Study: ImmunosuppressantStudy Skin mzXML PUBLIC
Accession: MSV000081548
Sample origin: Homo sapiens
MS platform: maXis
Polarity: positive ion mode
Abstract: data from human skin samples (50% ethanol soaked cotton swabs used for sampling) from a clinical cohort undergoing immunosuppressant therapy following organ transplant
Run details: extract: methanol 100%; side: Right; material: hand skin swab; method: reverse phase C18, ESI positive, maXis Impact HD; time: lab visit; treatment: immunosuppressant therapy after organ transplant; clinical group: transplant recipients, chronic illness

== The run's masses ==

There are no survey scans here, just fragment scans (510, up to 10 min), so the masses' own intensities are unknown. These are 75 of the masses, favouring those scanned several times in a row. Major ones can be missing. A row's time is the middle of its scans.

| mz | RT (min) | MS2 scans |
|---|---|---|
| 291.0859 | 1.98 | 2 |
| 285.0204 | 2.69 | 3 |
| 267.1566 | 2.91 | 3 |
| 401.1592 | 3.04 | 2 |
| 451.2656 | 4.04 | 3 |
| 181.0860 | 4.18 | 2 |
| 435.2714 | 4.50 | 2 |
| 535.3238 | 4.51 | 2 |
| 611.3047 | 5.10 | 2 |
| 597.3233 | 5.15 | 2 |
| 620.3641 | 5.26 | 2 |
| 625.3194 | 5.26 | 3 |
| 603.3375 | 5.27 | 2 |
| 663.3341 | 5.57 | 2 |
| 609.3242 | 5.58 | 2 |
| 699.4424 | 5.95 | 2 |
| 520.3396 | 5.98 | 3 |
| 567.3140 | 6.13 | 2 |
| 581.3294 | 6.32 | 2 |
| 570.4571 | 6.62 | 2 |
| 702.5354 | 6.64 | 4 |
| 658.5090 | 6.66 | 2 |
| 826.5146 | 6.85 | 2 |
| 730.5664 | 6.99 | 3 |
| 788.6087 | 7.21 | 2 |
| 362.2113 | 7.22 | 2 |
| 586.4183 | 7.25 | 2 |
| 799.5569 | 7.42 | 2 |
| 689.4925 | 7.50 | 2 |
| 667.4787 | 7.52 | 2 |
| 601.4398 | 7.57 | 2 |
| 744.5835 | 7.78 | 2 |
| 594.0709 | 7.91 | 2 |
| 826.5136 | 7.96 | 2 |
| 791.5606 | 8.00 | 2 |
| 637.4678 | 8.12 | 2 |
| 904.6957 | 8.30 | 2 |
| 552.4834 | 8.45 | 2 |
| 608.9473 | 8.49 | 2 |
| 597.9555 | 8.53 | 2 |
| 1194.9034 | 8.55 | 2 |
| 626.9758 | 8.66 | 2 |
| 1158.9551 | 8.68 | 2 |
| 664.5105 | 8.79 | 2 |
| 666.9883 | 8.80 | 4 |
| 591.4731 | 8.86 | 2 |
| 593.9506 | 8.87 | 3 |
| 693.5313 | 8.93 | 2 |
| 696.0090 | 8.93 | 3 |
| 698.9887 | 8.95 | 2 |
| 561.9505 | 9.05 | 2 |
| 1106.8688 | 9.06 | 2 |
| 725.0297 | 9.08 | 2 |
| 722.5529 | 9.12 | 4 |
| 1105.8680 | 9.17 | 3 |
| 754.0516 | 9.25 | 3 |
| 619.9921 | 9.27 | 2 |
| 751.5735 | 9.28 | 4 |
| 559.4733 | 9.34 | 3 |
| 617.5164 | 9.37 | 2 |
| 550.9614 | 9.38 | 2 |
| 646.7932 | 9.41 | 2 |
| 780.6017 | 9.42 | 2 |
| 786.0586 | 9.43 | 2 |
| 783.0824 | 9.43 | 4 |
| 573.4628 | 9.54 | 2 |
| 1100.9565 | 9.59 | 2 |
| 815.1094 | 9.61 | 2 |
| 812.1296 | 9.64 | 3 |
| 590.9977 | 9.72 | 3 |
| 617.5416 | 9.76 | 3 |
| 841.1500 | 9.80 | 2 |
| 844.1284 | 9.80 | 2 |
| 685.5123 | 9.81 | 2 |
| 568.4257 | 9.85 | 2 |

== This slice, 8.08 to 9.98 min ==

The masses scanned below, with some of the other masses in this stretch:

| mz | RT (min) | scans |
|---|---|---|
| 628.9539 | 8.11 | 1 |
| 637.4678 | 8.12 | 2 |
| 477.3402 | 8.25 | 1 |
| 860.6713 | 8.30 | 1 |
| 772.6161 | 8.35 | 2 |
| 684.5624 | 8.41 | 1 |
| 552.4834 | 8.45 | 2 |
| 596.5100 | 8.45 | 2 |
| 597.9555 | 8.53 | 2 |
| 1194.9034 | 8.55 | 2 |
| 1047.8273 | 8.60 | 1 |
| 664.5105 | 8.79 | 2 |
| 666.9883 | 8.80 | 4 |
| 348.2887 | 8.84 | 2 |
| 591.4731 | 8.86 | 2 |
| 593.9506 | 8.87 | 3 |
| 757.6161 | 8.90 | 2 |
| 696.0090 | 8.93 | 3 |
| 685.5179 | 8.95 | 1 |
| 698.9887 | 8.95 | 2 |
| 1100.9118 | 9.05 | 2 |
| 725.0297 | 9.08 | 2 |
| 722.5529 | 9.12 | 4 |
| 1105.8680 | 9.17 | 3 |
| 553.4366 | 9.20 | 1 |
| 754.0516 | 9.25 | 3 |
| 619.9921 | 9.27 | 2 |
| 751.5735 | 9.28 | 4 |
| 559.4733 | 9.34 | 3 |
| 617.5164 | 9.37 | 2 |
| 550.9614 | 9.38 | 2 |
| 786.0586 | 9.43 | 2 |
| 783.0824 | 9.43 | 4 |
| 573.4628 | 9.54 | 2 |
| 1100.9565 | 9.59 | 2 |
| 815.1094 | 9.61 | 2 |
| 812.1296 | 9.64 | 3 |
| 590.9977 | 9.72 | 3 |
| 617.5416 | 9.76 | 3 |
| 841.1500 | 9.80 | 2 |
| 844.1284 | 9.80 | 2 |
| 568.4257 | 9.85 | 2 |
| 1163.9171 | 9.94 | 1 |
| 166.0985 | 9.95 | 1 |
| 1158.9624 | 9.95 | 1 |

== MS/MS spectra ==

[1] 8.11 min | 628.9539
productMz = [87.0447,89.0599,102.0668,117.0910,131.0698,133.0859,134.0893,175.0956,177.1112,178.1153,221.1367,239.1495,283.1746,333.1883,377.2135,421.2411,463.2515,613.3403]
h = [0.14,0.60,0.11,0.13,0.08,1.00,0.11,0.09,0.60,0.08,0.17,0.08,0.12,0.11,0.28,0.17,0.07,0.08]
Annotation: By mass alone: 89.0599 C4H9O2+, 87.0447 C4H7O2+.

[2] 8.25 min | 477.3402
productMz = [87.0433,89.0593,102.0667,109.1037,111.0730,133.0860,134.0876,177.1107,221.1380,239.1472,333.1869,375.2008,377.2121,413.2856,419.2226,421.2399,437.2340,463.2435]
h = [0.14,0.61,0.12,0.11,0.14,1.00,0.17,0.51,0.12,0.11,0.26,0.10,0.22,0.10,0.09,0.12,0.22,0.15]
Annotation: Ion formula probably C25H49O8+.

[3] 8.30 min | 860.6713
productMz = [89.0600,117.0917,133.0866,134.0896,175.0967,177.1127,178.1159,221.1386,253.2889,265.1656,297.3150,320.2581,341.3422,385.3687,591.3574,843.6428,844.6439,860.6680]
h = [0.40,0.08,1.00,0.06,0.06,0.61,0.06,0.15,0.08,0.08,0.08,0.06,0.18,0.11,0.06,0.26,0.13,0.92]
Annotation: Ion C44H94NO14+, likely [M+NH4]+ of C44H90O14; structure open.
Possible structures for C44H90O14 [M+NH4]+ (probability): CCCCCCCCCCCCCCCCCCOCCOCCOCCOCCOCCOCCOCCOCCOCCOCCOCCOCCOCCO 0.33 | none of these 0.67
Fragment ions: 89.0600: C4H9O2+ | 117.0917: C6H13O2+ | 133.0866: C6H13O3+ | 175.0967: C8H15O4+ | 177.1127: C8H17O4+ | 221.1386: C10H21O5+ | 253.2889: C18H37+ | 265.1656: C12H25O6+ | 297.3150: C20H41O+ | 320.2581: C20H34NO2+ | 341.3422: C22H45O2+ | 385.3687: C24H49O3+ | 591.3574: C26H55O14+ | 843.6428: C44H91O14+ | 860.6680: precursor

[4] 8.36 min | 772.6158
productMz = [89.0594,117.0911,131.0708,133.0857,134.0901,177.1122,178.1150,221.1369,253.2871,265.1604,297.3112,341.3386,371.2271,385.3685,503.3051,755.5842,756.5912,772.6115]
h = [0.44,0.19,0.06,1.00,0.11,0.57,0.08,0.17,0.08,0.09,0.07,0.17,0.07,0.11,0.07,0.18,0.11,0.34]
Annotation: Ion C40H86NO12+, likely [M+NH4]+ of C40H82O12; structure open. Likely class: Organooxygen compounds.
Possible structures for C40H82O12 [M+NH4]+ (probability): CCCCCCCCCCCCCCCCCCOCCOCCOCCOCCOCCOCCOCCOCCOCCOCCOCCO 0.51 | none of these 0.49
Fragment ions: 89.0594: C4H9O2+ | 117.0911: C6H13O2+ | 131.0708: C6H11O3+ | 133.0857: C6H13O3+ | 177.1122: C8H17O4+ | 265.1604: C19H21O+ | 371.2271: C16H35O9+ | 385.3685: C24H49O3+ | 503.3051: C22H47O12+ | 755.5842: C40H83O12+ | 772.6115: precursor

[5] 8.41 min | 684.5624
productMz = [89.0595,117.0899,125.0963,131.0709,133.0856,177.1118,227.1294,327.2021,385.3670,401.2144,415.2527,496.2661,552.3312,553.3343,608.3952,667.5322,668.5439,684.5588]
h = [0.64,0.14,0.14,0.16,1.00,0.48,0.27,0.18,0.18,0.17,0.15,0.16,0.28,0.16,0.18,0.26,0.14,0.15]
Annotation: The ion is C36H78NO10+. Likely class: Organooxygen compounds.
Fragment ions: 125.0963: C8H13O+ | 131.0709: C6H11O3+ | 227.1294: C15H17NO+• | 327.2021: C14H31O8+ | 415.2527: C18H39O10+ | 667.5322: C36H75O10+ | 684.5588: precursor

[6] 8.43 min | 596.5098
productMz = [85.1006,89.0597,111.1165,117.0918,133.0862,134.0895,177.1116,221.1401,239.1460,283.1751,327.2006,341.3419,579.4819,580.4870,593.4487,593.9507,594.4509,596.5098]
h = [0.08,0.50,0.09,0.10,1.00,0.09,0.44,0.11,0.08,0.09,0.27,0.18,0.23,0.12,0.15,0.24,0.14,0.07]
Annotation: Ion C32H70NO8+, likely [M+NH4]+ of C32H66O8; structure open.
Possible structures for C32H66O8 [M+NH4]+ (probability): CCCCCCCCCCCCCCCCCCOCCOCCOCCOCCOCCOCCOCCO 0.52 | none of these 0.48
Fragment ions: 85.1006: C6H13+ | 111.1165: C8H15+ | 117.0918: C6H13O2+ | 283.1751: C12H27O7+ | 327.2006: C14H31O8+ | 579.4819: C32H67O8+ | 596.5098: precursor

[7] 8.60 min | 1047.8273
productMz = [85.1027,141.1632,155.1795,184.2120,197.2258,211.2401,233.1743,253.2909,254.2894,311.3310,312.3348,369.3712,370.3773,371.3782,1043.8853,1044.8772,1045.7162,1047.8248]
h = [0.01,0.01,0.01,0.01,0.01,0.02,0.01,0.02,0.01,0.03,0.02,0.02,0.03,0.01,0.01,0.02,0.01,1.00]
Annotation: Ion formula probably C57H116NaO14+. Another ion of the same compound would help confirm this.

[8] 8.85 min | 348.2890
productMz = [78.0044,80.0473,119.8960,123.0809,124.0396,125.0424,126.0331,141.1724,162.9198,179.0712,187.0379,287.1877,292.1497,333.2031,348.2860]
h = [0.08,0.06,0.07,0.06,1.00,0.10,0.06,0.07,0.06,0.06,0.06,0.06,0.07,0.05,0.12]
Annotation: The ion is C22H38NO2+. Likely class: Pyridines and derivatives.
Fragment ions: 123.0809: C8H11O+ | 124.0396: C6H6NO2+ | 348.2860: precursor

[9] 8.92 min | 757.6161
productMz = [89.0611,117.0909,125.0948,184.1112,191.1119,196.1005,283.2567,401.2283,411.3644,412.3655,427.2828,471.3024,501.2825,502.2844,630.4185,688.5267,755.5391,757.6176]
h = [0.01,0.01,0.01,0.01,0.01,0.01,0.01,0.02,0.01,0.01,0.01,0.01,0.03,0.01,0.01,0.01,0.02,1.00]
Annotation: Ion formula probably C42H86NaO9+. Another ion of the same compound would help confirm this.

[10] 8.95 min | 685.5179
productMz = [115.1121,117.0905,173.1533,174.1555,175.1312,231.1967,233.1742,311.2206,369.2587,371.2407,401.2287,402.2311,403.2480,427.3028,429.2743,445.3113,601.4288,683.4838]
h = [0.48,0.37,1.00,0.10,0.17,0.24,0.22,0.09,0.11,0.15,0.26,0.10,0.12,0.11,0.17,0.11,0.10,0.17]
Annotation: By mass alone: 115.1121 C7H15O+.

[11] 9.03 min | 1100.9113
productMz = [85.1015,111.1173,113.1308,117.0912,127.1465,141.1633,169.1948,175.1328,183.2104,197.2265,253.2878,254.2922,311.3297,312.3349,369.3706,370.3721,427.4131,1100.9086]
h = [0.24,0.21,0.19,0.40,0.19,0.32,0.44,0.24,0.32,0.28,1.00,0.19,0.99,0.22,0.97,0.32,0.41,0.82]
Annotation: Ion C60H126NO15+, likely [M+NH4]+ of C60H122O15; structure open.
Possible structures for C60H122O15 [M+NH4]+ (probability): CCCCCCCCCCCCCCCCCCOCC(C)OCC(C)OCC(C)OCC(C)OCC(C)OCC(C)OCC(C)OCC(C)OCC(C)OCC(C)OCC(C)OCC(C)OCC(C)OCC(C)O (in silico) 0.13 | CCCCCCCCCCCCCCCCCCOC(C)COC(C)COC(C)COC(C)COC(C)COC(C)COC(C)COC(C)COC(C)COC(C)COC(C)COC(C)COC(C)COC(C)CO (in silico) 0.04 | none of these 0.83
Fragment ions: 85.1015: C6H13+ | 111.1173: C8H15+ | 117.0912: C6H13O2+ | 141.1633: C10H21+ | 169.1948: C12H25+ | 175.1328: C9H19O3+ | 183.2104: C13H27+ | 197.2265: C14H29+ | 253.2878: C18H37+ | 311.3297: C21H43O+ | 369.3706: C24H49O2+ | 427.4131: C27H55O3+ | 1100.9086: precursor

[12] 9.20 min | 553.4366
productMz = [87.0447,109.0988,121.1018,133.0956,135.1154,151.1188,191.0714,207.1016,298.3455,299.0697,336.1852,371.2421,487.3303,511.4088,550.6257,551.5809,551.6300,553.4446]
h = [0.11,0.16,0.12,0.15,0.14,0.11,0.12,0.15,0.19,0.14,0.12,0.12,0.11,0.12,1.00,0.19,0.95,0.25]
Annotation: By mass alone: 121.1018 C9H13+, 87.0447 C4H7O2+.

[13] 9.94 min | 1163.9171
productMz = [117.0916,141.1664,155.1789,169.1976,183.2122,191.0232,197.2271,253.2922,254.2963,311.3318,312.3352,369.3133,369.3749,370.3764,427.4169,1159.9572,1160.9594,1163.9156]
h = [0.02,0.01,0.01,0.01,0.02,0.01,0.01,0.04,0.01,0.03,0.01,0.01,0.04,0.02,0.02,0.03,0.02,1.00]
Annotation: By mass alone: 155.1789 C11H23+, 117.0916 C6H13O2+.

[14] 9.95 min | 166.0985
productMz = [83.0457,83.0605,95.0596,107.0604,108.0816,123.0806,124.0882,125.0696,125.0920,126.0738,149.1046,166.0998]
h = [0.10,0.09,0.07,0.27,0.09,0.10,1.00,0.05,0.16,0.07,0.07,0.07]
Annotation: Ion C8H12N3O+, likely [M+H]+ of C8H11N3O; structure open.

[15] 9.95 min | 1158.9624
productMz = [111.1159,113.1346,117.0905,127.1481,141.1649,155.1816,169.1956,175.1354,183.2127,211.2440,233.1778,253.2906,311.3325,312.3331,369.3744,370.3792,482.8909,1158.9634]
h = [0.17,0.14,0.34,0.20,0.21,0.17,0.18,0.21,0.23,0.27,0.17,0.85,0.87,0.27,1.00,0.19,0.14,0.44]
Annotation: Ion formula probably C63H132NO16+.
Fragment ions: 111.1159: C8H15+ | 117.0905: C6H13O2+ | 127.1481: C9H19+ | 141.1649: C10H21+ | 169.1956: C12H25+ | 175.1354: C12H17N+• | 233.1778: C15H23NO+• | 253.2906: C18H37+ | 311.3325: C21H43O+ | 369.3744: C24H49O2+ | 1158.9634: precursor

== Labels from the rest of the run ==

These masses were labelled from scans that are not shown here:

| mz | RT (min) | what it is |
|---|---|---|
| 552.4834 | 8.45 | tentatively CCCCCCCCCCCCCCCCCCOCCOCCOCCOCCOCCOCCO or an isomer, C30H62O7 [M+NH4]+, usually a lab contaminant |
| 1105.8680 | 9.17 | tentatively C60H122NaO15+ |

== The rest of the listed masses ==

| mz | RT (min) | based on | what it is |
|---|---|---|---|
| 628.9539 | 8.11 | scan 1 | not assigned |
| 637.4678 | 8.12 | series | likely a PEG-type polymer or detergent, one of a series 44.026 Da apart in neutral mass |
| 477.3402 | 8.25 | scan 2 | tentatively C25H49O8+ |
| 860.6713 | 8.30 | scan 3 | probably C44H90O14 [M+NH4]+ |
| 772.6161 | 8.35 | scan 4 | probably C40H82O12 [M+NH4]+ |
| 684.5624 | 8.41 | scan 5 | C36H78NO10+, in a PEG-type series, so probably a contaminant |
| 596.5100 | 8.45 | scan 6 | probably C32H66O8 [M+NH4]+, in a PEG-type series, so probably a contaminant |
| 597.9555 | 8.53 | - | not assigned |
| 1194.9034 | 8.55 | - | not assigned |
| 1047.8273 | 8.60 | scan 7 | tentatively C57H116NaO14+ |
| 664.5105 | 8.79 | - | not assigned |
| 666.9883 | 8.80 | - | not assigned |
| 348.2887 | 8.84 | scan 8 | C22H38NO2+ |
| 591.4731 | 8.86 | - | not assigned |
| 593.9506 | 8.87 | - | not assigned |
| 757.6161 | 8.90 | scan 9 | tentatively C42H86NaO9+ |
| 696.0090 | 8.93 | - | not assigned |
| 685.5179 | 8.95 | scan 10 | not assigned |
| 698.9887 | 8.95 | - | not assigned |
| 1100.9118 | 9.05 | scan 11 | probably C60H122O15 [M+NH4]+ |
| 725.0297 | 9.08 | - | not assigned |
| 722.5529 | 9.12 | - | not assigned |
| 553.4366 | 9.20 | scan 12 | not assigned |
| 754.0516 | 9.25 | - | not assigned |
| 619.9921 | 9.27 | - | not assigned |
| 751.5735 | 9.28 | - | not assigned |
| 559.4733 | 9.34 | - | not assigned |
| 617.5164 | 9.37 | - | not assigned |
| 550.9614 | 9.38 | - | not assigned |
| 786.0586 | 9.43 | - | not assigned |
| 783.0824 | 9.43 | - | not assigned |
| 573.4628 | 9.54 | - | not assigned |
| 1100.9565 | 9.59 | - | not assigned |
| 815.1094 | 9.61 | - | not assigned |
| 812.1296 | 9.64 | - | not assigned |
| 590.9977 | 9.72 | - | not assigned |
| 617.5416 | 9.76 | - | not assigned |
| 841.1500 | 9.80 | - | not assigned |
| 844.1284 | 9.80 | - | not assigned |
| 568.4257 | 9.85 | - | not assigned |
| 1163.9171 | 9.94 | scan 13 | not assigned |
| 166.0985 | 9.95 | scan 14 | probably C8H11N3O [M+H]+ |
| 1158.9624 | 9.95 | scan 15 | tentatively C63H132NO16+ |